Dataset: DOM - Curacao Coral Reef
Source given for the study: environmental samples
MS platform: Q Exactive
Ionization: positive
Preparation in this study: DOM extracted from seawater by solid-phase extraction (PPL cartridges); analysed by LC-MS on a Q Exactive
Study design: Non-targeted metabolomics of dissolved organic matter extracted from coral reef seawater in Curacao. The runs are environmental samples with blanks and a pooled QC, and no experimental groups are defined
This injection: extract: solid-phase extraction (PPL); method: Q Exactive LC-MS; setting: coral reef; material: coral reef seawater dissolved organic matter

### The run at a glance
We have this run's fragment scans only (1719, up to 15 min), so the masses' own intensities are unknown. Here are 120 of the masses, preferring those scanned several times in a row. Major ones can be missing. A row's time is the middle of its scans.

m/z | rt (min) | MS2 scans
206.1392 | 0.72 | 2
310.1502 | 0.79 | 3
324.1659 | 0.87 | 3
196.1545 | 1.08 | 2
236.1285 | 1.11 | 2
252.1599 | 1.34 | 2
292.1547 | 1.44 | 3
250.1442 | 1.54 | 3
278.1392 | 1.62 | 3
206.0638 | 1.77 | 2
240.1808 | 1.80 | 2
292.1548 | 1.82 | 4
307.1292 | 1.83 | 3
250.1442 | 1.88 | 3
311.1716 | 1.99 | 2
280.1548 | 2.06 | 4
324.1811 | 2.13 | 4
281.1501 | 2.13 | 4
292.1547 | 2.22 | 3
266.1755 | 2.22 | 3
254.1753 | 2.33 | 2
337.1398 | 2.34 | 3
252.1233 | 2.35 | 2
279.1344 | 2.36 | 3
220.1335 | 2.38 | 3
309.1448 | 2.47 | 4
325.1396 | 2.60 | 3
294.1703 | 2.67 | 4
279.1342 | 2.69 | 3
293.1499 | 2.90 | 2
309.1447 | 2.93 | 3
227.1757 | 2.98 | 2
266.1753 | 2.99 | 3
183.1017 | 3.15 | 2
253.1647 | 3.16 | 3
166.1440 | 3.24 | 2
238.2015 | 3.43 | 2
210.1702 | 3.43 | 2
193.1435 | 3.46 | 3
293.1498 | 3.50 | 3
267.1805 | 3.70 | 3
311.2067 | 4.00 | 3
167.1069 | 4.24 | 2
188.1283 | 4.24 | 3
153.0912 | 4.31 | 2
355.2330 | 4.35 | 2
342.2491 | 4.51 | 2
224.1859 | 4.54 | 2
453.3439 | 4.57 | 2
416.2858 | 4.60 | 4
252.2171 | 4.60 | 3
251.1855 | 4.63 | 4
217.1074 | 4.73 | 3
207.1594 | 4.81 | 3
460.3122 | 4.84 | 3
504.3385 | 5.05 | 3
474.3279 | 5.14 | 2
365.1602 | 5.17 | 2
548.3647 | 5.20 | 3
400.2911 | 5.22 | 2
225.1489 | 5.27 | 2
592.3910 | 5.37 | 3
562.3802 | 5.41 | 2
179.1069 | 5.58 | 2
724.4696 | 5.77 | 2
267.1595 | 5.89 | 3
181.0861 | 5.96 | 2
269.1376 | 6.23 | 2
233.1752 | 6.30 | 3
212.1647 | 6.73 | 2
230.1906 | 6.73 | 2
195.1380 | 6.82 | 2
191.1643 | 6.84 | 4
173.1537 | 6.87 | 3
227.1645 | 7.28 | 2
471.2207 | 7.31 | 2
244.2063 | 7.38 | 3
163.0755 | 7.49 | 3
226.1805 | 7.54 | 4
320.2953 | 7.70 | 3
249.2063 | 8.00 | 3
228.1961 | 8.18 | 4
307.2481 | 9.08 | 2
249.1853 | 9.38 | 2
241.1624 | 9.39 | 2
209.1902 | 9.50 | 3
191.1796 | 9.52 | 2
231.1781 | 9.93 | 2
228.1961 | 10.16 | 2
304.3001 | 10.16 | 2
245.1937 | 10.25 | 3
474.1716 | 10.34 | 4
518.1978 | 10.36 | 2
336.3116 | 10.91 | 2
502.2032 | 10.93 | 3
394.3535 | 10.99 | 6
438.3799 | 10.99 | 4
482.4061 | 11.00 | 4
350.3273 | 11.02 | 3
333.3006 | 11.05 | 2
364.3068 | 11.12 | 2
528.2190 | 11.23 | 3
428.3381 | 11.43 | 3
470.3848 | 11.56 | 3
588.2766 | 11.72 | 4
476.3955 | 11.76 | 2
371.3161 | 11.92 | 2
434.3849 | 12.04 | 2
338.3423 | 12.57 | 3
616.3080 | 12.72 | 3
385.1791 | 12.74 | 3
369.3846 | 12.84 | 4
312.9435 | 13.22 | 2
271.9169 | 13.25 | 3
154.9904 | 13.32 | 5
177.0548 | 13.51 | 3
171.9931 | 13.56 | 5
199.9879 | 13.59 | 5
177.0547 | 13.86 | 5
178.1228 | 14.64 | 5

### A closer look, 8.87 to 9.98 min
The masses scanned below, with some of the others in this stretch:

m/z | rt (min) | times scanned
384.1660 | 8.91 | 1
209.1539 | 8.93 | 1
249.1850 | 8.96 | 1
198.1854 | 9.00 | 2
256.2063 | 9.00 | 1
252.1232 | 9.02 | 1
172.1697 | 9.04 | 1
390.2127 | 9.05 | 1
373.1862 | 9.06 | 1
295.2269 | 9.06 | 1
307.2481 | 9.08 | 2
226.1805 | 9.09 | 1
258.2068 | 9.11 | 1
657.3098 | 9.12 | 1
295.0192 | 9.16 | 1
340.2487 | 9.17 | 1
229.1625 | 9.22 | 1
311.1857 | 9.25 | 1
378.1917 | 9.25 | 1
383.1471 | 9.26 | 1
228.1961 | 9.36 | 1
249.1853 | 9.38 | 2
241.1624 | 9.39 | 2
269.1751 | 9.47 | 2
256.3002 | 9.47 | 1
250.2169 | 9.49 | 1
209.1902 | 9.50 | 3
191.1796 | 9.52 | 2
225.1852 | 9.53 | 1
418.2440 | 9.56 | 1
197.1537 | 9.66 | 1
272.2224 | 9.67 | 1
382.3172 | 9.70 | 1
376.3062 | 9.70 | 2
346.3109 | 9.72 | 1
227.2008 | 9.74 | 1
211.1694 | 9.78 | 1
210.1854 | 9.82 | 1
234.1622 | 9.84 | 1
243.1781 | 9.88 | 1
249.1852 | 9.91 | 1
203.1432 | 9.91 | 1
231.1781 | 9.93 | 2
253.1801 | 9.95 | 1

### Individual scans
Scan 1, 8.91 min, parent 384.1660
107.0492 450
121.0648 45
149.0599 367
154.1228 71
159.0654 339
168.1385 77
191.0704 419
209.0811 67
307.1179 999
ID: C18H26NO8+; most likely C18H22O8 as [M+NH4]+. No structure assigned.
Peak formulas, by exact mass: m/z 107.0492 C7H7O+; m/z 121.0648 C8H9O+; m/z 149.0599 C9H9O2+; m/z 154.1228 C9H16NO+; m/z 159.0654 C7H11O4+; m/z 168.1385 C10H18NO+; m/z 191.0704 C11H11O3+; m/z 209.0811 C11H13O4+; m/z 307.1179 C16H19O6+

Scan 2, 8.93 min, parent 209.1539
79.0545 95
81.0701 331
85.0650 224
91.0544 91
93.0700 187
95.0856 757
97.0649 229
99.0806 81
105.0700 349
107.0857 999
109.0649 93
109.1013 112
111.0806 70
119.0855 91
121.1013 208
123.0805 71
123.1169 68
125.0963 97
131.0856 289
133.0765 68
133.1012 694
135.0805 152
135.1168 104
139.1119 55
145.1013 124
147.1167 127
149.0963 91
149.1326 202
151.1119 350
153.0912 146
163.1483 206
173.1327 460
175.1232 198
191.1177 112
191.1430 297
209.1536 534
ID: Composition C13H21O2+; not identified further.
Peak formulas, by exact mass: m/z 79.0545 C6H7+; m/z 81.0701 C6H9+; m/z 85.0650 C5H9O+; m/z 91.0544 C7H7+; m/z 93.0700 C7H9+; m/z 95.0856 C7H11+; m/z 97.0649 C6H9O+; m/z 99.0806 C6H11O+; m/z 105.0700 C8H9+; m/z 107.0857 C8H11+; m/z 109.0649 C7H9O+; m/z 109.1013 C8H13+; m/z 111.0806 C7H11O+; m/z 119.0855 C9H11+; m/z 121.1013 C9H13+; m/z 123.0805 C8H11O+; m/z 123.1169 C9H15+; m/z 125.0963 C8H13O+; m/z 131.0856 C10H11+; m/z 133.1012 C10H13+; m/z 135.0805 C9H11O+; m/z 135.1168 C10H15+; m/z 139.1119 C9H15O+; m/z 145.1013 C11H13+; m/z 147.1167 C11H15+; m/z 149.0963 C10H13O+; m/z 149.1326 C11H17+; m/z 151.1119 C10H15O+; m/z 153.0912 C9H13O2+; m/z 163.1483 C12H19+; m/z 173.1327 C13H17+; m/z 191.1430 C13H19O+; m/z 209.1536 C13H21O2+ (precursor)

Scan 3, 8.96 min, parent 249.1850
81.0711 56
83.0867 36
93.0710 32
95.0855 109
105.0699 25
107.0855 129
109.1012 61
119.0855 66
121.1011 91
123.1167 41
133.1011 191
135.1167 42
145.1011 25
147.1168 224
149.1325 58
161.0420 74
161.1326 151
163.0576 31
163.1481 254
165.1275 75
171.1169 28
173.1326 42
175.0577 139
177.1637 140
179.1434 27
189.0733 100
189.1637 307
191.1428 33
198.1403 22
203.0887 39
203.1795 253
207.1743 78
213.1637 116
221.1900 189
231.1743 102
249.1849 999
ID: Composition C16H25O2+; not identified further.
Peak formulas, by exact mass: m/z 95.0855 C7H11+; m/z 105.0699 C8H9+; m/z 107.0855 C8H11+; m/z 109.1012 C8H13+; m/z 119.0855 C9H11+; m/z 121.1011 C9H13+; m/z 123.1167 C9H15+; m/z 133.1011 C10H13+; m/z 135.1167 C10H15+; m/z 145.1011 C11H13+; m/z 147.1168 C11H15+; m/z 149.1325 C11H17+; m/z 161.1326 C12H17+; m/z 163.1481 C12H19+; m/z 165.1275 C11H17O+; m/z 171.1169 C13H15+; m/z 173.1326 C13H17+; m/z 177.1637 C13H21+; m/z 179.1434 C12H19O+; m/z 189.1637 C14H21+; m/z 191.1428 C13H19O+; m/z 203.1795 C15H23+; m/z 207.1743 C14H23O+; m/z 213.1637 C16H21+; m/z 221.1900 C15H25O+; m/z 231.1743 C16H23O+; m/z 249.1849 C16H25O2+ (precursor)

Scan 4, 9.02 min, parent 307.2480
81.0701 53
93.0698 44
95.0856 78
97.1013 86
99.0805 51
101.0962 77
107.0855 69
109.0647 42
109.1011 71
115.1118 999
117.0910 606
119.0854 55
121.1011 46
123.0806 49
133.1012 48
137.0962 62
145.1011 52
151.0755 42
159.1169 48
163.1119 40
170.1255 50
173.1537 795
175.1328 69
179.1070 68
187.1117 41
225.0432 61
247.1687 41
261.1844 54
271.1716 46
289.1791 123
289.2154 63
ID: C16H35O5+; most likely C16H34O5 as [M+H]+. No structure assigned. Class: Organooxygen compounds.
Peak formulas, by exact mass: m/z 81.0701 C6H9+; m/z 93.0698 C7H9+; m/z 95.0856 C7H11+; m/z 97.1013 C7H13+; m/z 99.0805 C6H11O+; m/z 101.0962 C6H13O+; m/z 107.0855 C8H11+; m/z 109.0647 C7H9O+; m/z 109.1011 C8H13+; m/z 115.1118 C7H15O+; m/z 117.0910 C6H13O2+; m/z 119.0854 C9H11+; m/z 121.1011 C9H13+; m/z 123.0806 C8H11O+; m/z 133.1012 C10H13+; m/z 137.0962 C9H13O+; m/z 145.1011 C11H13+; m/z 159.1169 C12H15+; m/z 163.1119 C11H15O+; m/z 173.1537 C10H21O2+; m/z 175.1328 C9H19O3+

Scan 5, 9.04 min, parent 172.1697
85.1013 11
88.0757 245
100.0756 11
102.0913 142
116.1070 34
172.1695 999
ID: C10H22NO+; most likely C10H21NO as [M+H]+. No structure assigned.
Peak formulas, by exact mass: m/z 85.1013 C6H13+; m/z 88.0757 C4H10NO+; m/z 100.0756 C5H10NO+; m/z 102.0913 C5H12NO+; m/z 116.1070 C6H14NO+; m/z 172.1695 C10H22NO+ (precursor)
Ranked candidates for C10H21NO [M+H]+: 0.20 Decanamide, CCCCCCCCCC(N)=O; 0.80 other

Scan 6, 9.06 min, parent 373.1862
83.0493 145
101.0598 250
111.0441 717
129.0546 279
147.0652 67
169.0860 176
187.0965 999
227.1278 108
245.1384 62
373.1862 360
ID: Composition C18H29O8+; not identified further.
Peak formulas, by exact mass: m/z 83.0493 C5H7O+; m/z 101.0598 C5H9O2+; m/z 111.0441 C6H7O2+; m/z 129.0546 C6H9O3+; m/z 147.0652 C6H11O4+; m/z 169.0860 C9H13O3+; m/z 187.0965 C9H15O4+; m/z 227.1278 C12H19O4+; m/z 245.1384 C12H21O5+; m/z 373.1862 C18H29O8+ (precursor)

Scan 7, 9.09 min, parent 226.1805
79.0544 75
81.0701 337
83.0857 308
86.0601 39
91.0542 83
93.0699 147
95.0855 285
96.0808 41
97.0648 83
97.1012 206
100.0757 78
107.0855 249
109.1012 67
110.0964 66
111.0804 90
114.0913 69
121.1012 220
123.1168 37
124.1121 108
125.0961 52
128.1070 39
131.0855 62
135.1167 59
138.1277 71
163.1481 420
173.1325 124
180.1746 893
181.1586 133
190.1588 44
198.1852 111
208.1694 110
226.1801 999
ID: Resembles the [M+H-H2O]+ spectrum of Brassylic acid (O=C(O)CCCCCCCCCCCC(=O)O, m/z 227.1642); the precursor differs by +HN -O. (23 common, 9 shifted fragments) Ion formula C13H24NO2+. Reads as O replaced by NH (such as acid to amide). The link is tentative.
Peak formulas, by exact mass: m/z 79.0544 C6H7+; m/z 81.0701 C6H9+; m/z 83.0857 C6H11+; m/z 91.0542 C7H7+; m/z 93.0699 C7H9+; m/z 95.0855 C7H11+; m/z 96.0808 C6H10N+; m/z 97.0648 C6H9O+; m/z 97.1012 C7H13+; m/z 100.0757 C5H10NO+; m/z 107.0855 C8H11+; m/z 109.1012 C8H13+; m/z 110.0964 C7H12N+; m/z 111.0804 C7H11O+; m/z 114.0913 C6H12NO+; m/z 121.1012 C9H13+; m/z 123.1168 C9H15+; m/z 124.1121 C8H14N+; m/z 125.0961 C8H13O+; m/z 128.1070 C7H14NO+; m/z 131.0855 C10H11+; m/z 135.1167 C10H15+; m/z 138.1277 C9H16N+; m/z 163.1481 C12H19+; m/z 173.1325 C13H17+; m/z 180.1746 C12H22N+; m/z 181.1586 C12H21O+; m/z 190.1588 C13H20N+; m/z 208.1694 C13H22NO+; m/z 226.1801 C13H24NO2+ (precursor)

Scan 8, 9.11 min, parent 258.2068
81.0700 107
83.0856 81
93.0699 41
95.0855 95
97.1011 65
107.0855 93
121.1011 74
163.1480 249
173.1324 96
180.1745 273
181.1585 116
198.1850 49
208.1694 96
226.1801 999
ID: C14H28NO3+; most likely C14H27NO3 as [M+H]+. No structure assigned. Class: Fatty Acyls.
Peak formulas, by exact mass: m/z 81.0700 C6H9+; m/z 83.0856 C6H11+; m/z 93.0699 C7H9+; m/z 95.0855 C7H11+; m/z 97.1011 C7H13+; m/z 107.0855 C8H11+; m/z 121.1011 C9H13+; m/z 163.1480 C12H19+; m/z 173.1324 C13H17+; m/z 180.1745 C12H22N+; m/z 181.1585 C12H21O+; m/z 198.1850 C12H24NO+; m/z 208.1694 C13H22NO+; m/z 226.1801 C13H24NO2+
Ranked candidates for C14H27NO3 [M+H]+: 0.09 COC(=O)CCCCCCCCCCCC(N)=O (in silico); 0.03 14-amino-14-oxotetradecanoic acid, NC(=O)CCCCCCCCCCCCC(=O)O (in silico); 0.88 other

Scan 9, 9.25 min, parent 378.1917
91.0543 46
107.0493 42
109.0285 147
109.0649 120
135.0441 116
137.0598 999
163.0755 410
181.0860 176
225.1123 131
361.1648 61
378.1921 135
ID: [M+NH4]+ of C20H24O6; best candidate, uncertain: Dibenzo-18-crown-6, c1ccc2c(c1)OCCOCCOc1ccccc1OCCOCCO2.
Peak formulas, by exact mass: m/z 91.0543 C7H7+; m/z 107.0493 C7H7O+; m/z 109.0285 C6H5O2+; m/z 109.0649 C7H9O+; m/z 135.0441 C8H7O2+; m/z 137.0598 C8H9O2+; m/z 163.0755 C10H11O2+; m/z 181.0860 C10H13O3+; m/z 225.1123 C12H17O4+; m/z 361.1648 C20H25O6+; m/z 378.1921 C20H28NO6+ (precursor)
Ranked candidates for C20H24O6 [M+NH4]+: 0.69 Dibenzo-18-crown-6, c1ccc2c(c1)OCCOCCOc1ccccc1OCCOCCO2; 0.07 c1ccc2c(c1)OCCOCCOCCOc1ccccc1OCCO2; 0.24 other

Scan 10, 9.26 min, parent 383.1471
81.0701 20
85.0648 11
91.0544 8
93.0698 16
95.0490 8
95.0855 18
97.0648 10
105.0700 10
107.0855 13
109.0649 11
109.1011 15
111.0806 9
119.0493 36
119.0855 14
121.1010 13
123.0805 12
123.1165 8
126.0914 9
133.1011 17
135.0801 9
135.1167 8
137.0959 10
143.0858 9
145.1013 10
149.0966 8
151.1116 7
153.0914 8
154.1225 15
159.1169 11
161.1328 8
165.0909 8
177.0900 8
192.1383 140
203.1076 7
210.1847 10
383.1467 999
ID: Comes out with scan 9, and the two masses fit one molecule, C20H24O6, as [M+NH4]+ there and [M+Na]+ here. The ion is then C20H24NaO6+.

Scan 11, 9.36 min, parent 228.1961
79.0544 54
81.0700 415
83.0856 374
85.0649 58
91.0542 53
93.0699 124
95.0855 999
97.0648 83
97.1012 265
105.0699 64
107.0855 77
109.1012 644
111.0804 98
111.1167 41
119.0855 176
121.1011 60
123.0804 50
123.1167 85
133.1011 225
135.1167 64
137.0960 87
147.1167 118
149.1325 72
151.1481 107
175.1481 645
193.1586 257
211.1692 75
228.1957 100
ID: Composition C13H26NO2+; not identified further.
Peak formulas, by exact mass: m/z 79.0544 C6H7+; m/z 81.0700 C6H9+; m/z 83.0856 C6H11+; m/z 85.0649 C5H9O+; m/z 91.0542 C7H7+; m/z 93.0699 C7H9+; m/z 95.0855 C7H11+; m/z 97.0648 C6H9O+; m/z 97.1012 C7H13+; m/z 105.0699 C8H9+; m/z 107.0855 C8H11+; m/z 109.1012 C8H13+; m/z 111.0804 C7H11O+; m/z 111.1167 C8H15+; m/z 119.0855 C9H11+; m/z 121.1011 C9H13+; m/z 123.0804 C8H11O+; m/z 123.1167 C9H15+; m/z 133.1011 C10H13+; m/z 135.1167 C10H15+; m/z 147.1167 C11H15+; m/z 149.1325 C11H17+; m/z 151.1481 C11H19+; m/z 175.1481 C13H19+; m/z 193.1586 C13H21O+; m/z 211.1692 C13H23O2+; m/z 228.1957 C13H26NO2+ (precursor)

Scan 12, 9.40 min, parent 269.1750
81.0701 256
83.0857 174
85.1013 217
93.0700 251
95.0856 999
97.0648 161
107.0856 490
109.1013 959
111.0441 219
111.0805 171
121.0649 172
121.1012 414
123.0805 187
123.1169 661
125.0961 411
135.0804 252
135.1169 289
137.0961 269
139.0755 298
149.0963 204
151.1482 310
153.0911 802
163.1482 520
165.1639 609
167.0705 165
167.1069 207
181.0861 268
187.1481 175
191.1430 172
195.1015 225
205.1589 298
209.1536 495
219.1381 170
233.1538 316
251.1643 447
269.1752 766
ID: Composition C15H25O4+; not identified further.
Peak formulas, by exact mass: m/z 81.0701 C6H9+; m/z 83.0857 C6H11+; m/z 85.1013 C6H13+; m/z 93.0700 C7H9+; m/z 95.0856 C7H11+; m/z 97.0648 C6H9O+; m/z 107.0856 C8H11+; m/z 109.1013 C8H13+; m/z 111.0441 C6H7O2+; m/z 111.0805 C7H11O+; m/z 121.0649 C8H9O+; m/z 121.1012 C9H13+; m/z 123.0805 C8H11O+; m/z 123.1169 C9H15+; m/z 125.0961 C8H13O+; m/z 135.0804 C9H11O+; m/z 135.1169 C10H15+; m/z 137.0961 C9H13O+; m/z 139.0755 C8H11O2+; m/z 149.0963 C10H13O+; m/z 151.1482 C11H19+; m/z 153.0911 C9H13O2+; m/z 163.1482 C12H19+; m/z 165.1639 C12H21+; m/z 167.0705 C9H11O3+; m/z 167.1069 C10H15O2+; m/z 181.0861 C10H13O3+; m/z 187.1481 C14H19+; m/z 191.1430 C13H19O+; m/z 195.1015 C11H15O3+; m/z 205.1589 C14H21O+; m/z 209.1536 C13H21O2+; m/z 219.1381 C14H19O2+; m/z 233.1538 C15H21O2+; m/z 251.1643 C15H23O3+; m/z 269.1752 C15H25O4+ (precursor)

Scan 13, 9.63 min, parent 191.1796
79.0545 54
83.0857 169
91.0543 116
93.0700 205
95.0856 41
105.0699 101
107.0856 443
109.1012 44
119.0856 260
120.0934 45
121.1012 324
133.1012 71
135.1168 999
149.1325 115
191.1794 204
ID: Composition C14H23+; not identified further. Possibly formed in the source.
Peak formulas, by exact mass: m/z 79.0545 C6H7+; m/z 83.0857 C6H11+; m/z 91.0543 C7H7+; m/z 93.0700 C7H9+; m/z 95.0856 C7H11+; m/z 105.0699 C8H9+; m/z 107.0856 C8H11+; m/z 109.1012 C8H13+; m/z 119.0856 C9H11+; m/z 121.1012 C9H13+; m/z 133.1012 C10H13+; m/z 135.1168 C10H15+; m/z 149.1325 C11H17+; m/z 191.1794 C14H23+ (precursor)

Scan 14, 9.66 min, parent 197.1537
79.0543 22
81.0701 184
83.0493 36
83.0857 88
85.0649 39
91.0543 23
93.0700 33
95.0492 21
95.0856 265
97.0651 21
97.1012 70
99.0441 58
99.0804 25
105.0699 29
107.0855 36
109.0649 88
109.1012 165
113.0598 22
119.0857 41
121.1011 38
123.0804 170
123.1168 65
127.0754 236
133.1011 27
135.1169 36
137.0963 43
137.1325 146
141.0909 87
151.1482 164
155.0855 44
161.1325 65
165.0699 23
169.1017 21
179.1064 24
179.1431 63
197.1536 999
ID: Composition C12H21O2+; not identified further.
Peak formulas, by exact mass: m/z 79.0543 C6H7+; m/z 81.0701 C6H9+; m/z 83.0493 C5H7O+; m/z 83.0857 C6H11+; m/z 85.0649 C5H9O+; m/z 91.0543 C7H7+; m/z 93.0700 C7H9+; m/z 95.0492 C6H7O+; m/z 95.0856 C7H11+; m/z 97.0651 C6H9O+; m/z 97.1012 C7H13+; m/z 99.0441 C5H7O2+; m/z 99.0804 C6H11O+; m/z 105.0699 C8H9+; m/z 107.0855 C8H11+; m/z 109.0649 C7H9O+; m/z 109.1012 C8H13+; m/z 113.0598 C6H9O2+; m/z 119.0857 C9H11+; m/z 121.1011 C9H13+; m/z 123.0804 C8H11O+; m/z 123.1168 C9H15+; m/z 127.0754 C7H11O2+; m/z 133.1011 C10H13+; m/z 135.1169 C10H15+; m/z 137.0963 C9H13O+; m/z 137.1325 C10H17+; m/z 141.0909 C8H13O2+; m/z 151.1482 C11H19+; m/z 161.1325 C12H17+; m/z 179.1431 C12H19O+; m/z 197.1536 C12H21O2+ (precursor)

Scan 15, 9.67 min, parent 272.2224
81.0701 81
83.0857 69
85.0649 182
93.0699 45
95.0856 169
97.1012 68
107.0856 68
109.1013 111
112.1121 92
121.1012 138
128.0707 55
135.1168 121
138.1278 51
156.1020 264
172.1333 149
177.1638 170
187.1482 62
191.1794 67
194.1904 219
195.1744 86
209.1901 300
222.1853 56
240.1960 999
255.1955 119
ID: Composition C15H30NO3+; not identified further.
Peak formulas, by exact mass: m/z 81.0701 C6H9+; m/z 83.0857 C6H11+; m/z 85.0649 C5H9O+; m/z 93.0699 C7H9+; m/z 95.0856 C7H11+; m/z 97.1012 C7H13+; m/z 107.0856 C8H11+; m/z 109.1013 C8H13+; m/z 112.1121 C7H14N+; m/z 121.1012 C9H13+; m/z 128.0707 C6H10NO2+; m/z 135.1168 C10H15+; m/z 138.1278 C9H16N+; m/z 156.1020 C8H14NO2+; m/z 172.1333 C9H18NO2+; m/z 177.1638 C13H21+; m/z 187.1482 C14H19+; m/z 191.1794 C14H23+; m/z 194.1904 C13H24N+; m/z 195.1744 C13H23O+; m/z 209.1901 C14H25O+; m/z 222.1853 C14H24NO+; m/z 240.1960 C14H26NO2+; m/z 255.1955 C15H27O3+

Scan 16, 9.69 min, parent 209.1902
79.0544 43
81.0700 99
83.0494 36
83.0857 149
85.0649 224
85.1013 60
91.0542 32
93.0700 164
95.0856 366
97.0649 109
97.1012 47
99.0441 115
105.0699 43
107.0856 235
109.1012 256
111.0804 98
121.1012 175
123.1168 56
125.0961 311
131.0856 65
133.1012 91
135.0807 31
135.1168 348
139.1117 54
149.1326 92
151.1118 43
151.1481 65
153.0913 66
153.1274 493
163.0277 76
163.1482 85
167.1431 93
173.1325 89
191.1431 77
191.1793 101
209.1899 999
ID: Composition C14H25O+; not identified further.
Peak formulas, by exact mass: m/z 79.0544 C6H7+; m/z 81.0700 C6H9+; m/z 83.0494 C5H7O+; m/z 83.0857 C6H11+; m/z 85.0649 C5H9O+; m/z 85.1013 C6H13+; m/z 91.0542 C7H7+; m/z 93.0700 C7H9+; m/z 95.0856 C7H11+; m/z 97.0649 C6H9O+; m/z 97.1012 C7H13+; m/z 105.0699 C8H9+; m/z 107.0856 C8H11+; m/z 109.1012 C8H13+; m/z 111.0804 C7H11O+; m/z 121.1012 C9H13+; m/z 123.1168 C9H15+; m/z 125.0961 C8H13O+; m/z 135.1168 C10H15+; m/z 139.1117 C9H15O+; m/z 149.1326 C11H17+; m/z 151.1118 C10H15O+; m/z 151.1481 C11H19+; m/z 153.1274 C10H17O+; m/z 163.1482 C12H19+; m/z 167.1431 C11H19O+; m/z 191.1793 C14H23+; m/z 209.1899 C14H25O+ (precursor)

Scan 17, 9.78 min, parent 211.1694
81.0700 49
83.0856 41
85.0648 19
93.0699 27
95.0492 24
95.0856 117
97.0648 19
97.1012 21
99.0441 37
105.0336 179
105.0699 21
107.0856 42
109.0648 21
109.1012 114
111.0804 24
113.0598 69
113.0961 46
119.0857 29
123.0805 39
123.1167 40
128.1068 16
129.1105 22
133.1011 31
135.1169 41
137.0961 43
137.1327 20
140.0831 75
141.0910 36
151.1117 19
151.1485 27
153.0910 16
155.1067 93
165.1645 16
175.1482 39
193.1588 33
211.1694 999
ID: C13H23O2+; most likely C13H22O2 as [M+H]+. No structure assigned.
Peak formulas, by exact mass: m/z 81.0700 C6H9+; m/z 83.0856 C6H11+; m/z 85.0648 C5H9O+; m/z 93.0699 C7H9+; m/z 95.0492 C6H7O+; m/z 95.0856 C7H11+; m/z 97.0648 C6H9O+; m/z 97.1012 C7H13+; m/z 99.0441 C5H7O2+; m/z 105.0699 C8H9+; m/z 107.0856 C8H11+; m/z 109.0648 C7H9O+; m/z 109.1012 C8H13+; m/z 111.0804 C7H11O+; m/z 113.0598 C6H9O2+; m/z 113.0961 C7H13O+; m/z 123.0805 C8H11O+; m/z 123.1167 C9H15+; m/z 133.1011 C10H13+; m/z 135.1169 C10H15+; m/z 137.0961 C9H13O+; m/z 137.1327 C10H17+; m/z 141.0910 C8H13O2+; m/z 151.1117 C10H15O+; m/z 151.1485 C11H19+; m/z 153.0910 C9H13O2+; m/z 155.1067 C9H15O2+; m/z 165.1645 C12H21+; m/z 175.1482 C13H19+; m/z 193.1588 C13H21O+; m/z 211.1694 C13H23O2+ (precursor)

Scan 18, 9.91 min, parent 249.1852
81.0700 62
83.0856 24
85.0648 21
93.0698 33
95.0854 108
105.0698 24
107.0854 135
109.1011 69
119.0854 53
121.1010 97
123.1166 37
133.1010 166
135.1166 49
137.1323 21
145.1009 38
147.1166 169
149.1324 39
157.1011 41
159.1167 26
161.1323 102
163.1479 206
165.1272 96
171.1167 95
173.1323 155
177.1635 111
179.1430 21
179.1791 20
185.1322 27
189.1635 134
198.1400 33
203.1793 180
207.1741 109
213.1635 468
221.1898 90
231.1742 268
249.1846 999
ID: C16H25O2+; most likely C16H24O2 as [M+H]+. No structure assigned.
Peak formulas, by exact mass: m/z 81.0700 C6H9+; m/z 83.0856 C6H11+; m/z 85.0648 C5H9O+; m/z 93.0698 C7H9+; m/z 95.0854 C7H11+; m/z 105.0698 C8H9+; m/z 107.0854 C8H11+; m/z 109.1011 C8H13+; m/z 119.0854 C9H11+; m/z 121.1010 C9H13+; m/z 123.1166 C9H15+; m/z 133.1010 C10H13+; m/z 135.1166 C10H15+; m/z 137.1323 C10H17+; m/z 145.1009 C11H13+; m/z 147.1166 C11H15+; m/z 149.1324 C11H17+; m/z 159.1167 C12H15+; m/z 161.1323 C12H17+; m/z 163.1479 C12H19+; m/z 165.1272 C11H17O+; m/z 171.1167 C13H15+; m/z 173.1323 C13H17+; m/z 177.1635 C13H21+; m/z 179.1430 C12H19O+; m/z 179.1791 C13H23+; m/z 185.1322 C14H17+; m/z 189.1635 C14H21+; m/z 203.1793 C15H23+; m/z 207.1741 C14H23O+; m/z 213.1635 C16H21+; m/z 221.1898 C15H25O+; m/z 231.1742 C16H23O+; m/z 249.1846 C16H25O2+ (precursor)

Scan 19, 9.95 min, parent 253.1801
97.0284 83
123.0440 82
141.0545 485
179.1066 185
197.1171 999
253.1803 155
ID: C15H25O3+; most likely C15H24O3 as [M+H]+. No structure assigned.
Peak formulas, by exact mass: m/z 97.0284 C5H5O2+; m/z 123.0440 C7H7O2+; m/z 141.0545 C7H9O3+; m/z 179.1066 C11H15O2+; m/z 197.1171 C11H17O3+; m/z 253.1803 C15H25O3+ (precursor)
Ranked candidates for C15H24O3 [M+H]+: 0.09 5,7-ditert-butyl-8-oxabicyclo[3.2.1]octane-3,6-dione, CC(C)(C)C1C(=O)C2(C(C)(C)C)CC(=O)CC1O2; 0.04 CC(C)(C)CC(=O)C=CC=CC(=O)OC(C)(C)C (in silico); 0.87 other

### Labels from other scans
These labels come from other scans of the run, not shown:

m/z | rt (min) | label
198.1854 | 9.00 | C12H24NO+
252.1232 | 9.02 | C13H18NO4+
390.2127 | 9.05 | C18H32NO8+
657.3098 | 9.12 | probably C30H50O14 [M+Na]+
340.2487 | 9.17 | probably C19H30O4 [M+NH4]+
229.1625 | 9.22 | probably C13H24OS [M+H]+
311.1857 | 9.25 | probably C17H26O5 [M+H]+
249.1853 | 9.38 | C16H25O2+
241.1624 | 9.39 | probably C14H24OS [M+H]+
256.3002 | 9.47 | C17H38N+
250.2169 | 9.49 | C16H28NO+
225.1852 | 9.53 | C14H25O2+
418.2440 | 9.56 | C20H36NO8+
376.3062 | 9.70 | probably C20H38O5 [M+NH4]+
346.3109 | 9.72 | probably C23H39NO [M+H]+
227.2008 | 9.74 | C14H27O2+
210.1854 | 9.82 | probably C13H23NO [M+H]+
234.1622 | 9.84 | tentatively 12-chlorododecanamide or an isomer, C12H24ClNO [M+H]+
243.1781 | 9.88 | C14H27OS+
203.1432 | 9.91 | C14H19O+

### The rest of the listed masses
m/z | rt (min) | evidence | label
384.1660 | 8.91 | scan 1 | probably C18H22O8 [M+NH4]+
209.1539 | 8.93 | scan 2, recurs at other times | C13H21O2+ (perhaps background, or a peak's tail)
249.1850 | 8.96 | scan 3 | C16H25O2+
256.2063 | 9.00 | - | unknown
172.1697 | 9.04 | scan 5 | probably C10H21NO [M+H]+
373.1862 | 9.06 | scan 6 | C18H29O8+
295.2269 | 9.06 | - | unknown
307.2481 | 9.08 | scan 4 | probably C16H34O5 [M+H]+
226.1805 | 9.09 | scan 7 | C13H24NO2+
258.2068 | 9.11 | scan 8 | probably C14H27NO3 [M+H]+
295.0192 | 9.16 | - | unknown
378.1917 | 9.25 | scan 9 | tentatively Dibenzo-18-crown-6, C20H24O6 [M+NH4]+, usually a lab contaminant
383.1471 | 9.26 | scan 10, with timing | probably [M+Na]+ of the molecule that gives 378.1917 (tentatively Dibenzo-18-crown-6), usually a lab contaminant
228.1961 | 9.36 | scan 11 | C13H26NO2+
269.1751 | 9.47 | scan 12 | C15H25O4+
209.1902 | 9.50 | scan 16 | C14H25O+
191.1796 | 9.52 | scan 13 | C14H23+
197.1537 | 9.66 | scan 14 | C12H21O2+
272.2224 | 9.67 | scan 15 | C15H30NO3+
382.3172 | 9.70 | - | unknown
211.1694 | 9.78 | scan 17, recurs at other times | probably C13H22O2 [M+H]+ (perhaps background, or a peak's tail)
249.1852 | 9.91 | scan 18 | probably C16H24O2 [M+H]+
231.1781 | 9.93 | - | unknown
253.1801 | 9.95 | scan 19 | probably C15H24O3 [M+H]+

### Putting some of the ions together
- At 9.25 min, 2 masses probably come from one molecule, tentatively Dibenzo-18-crown-6 (C20H24O6), usually a lab contaminant: 378.1917 [M+NH4]+ and 383.1471 [M+Na]+.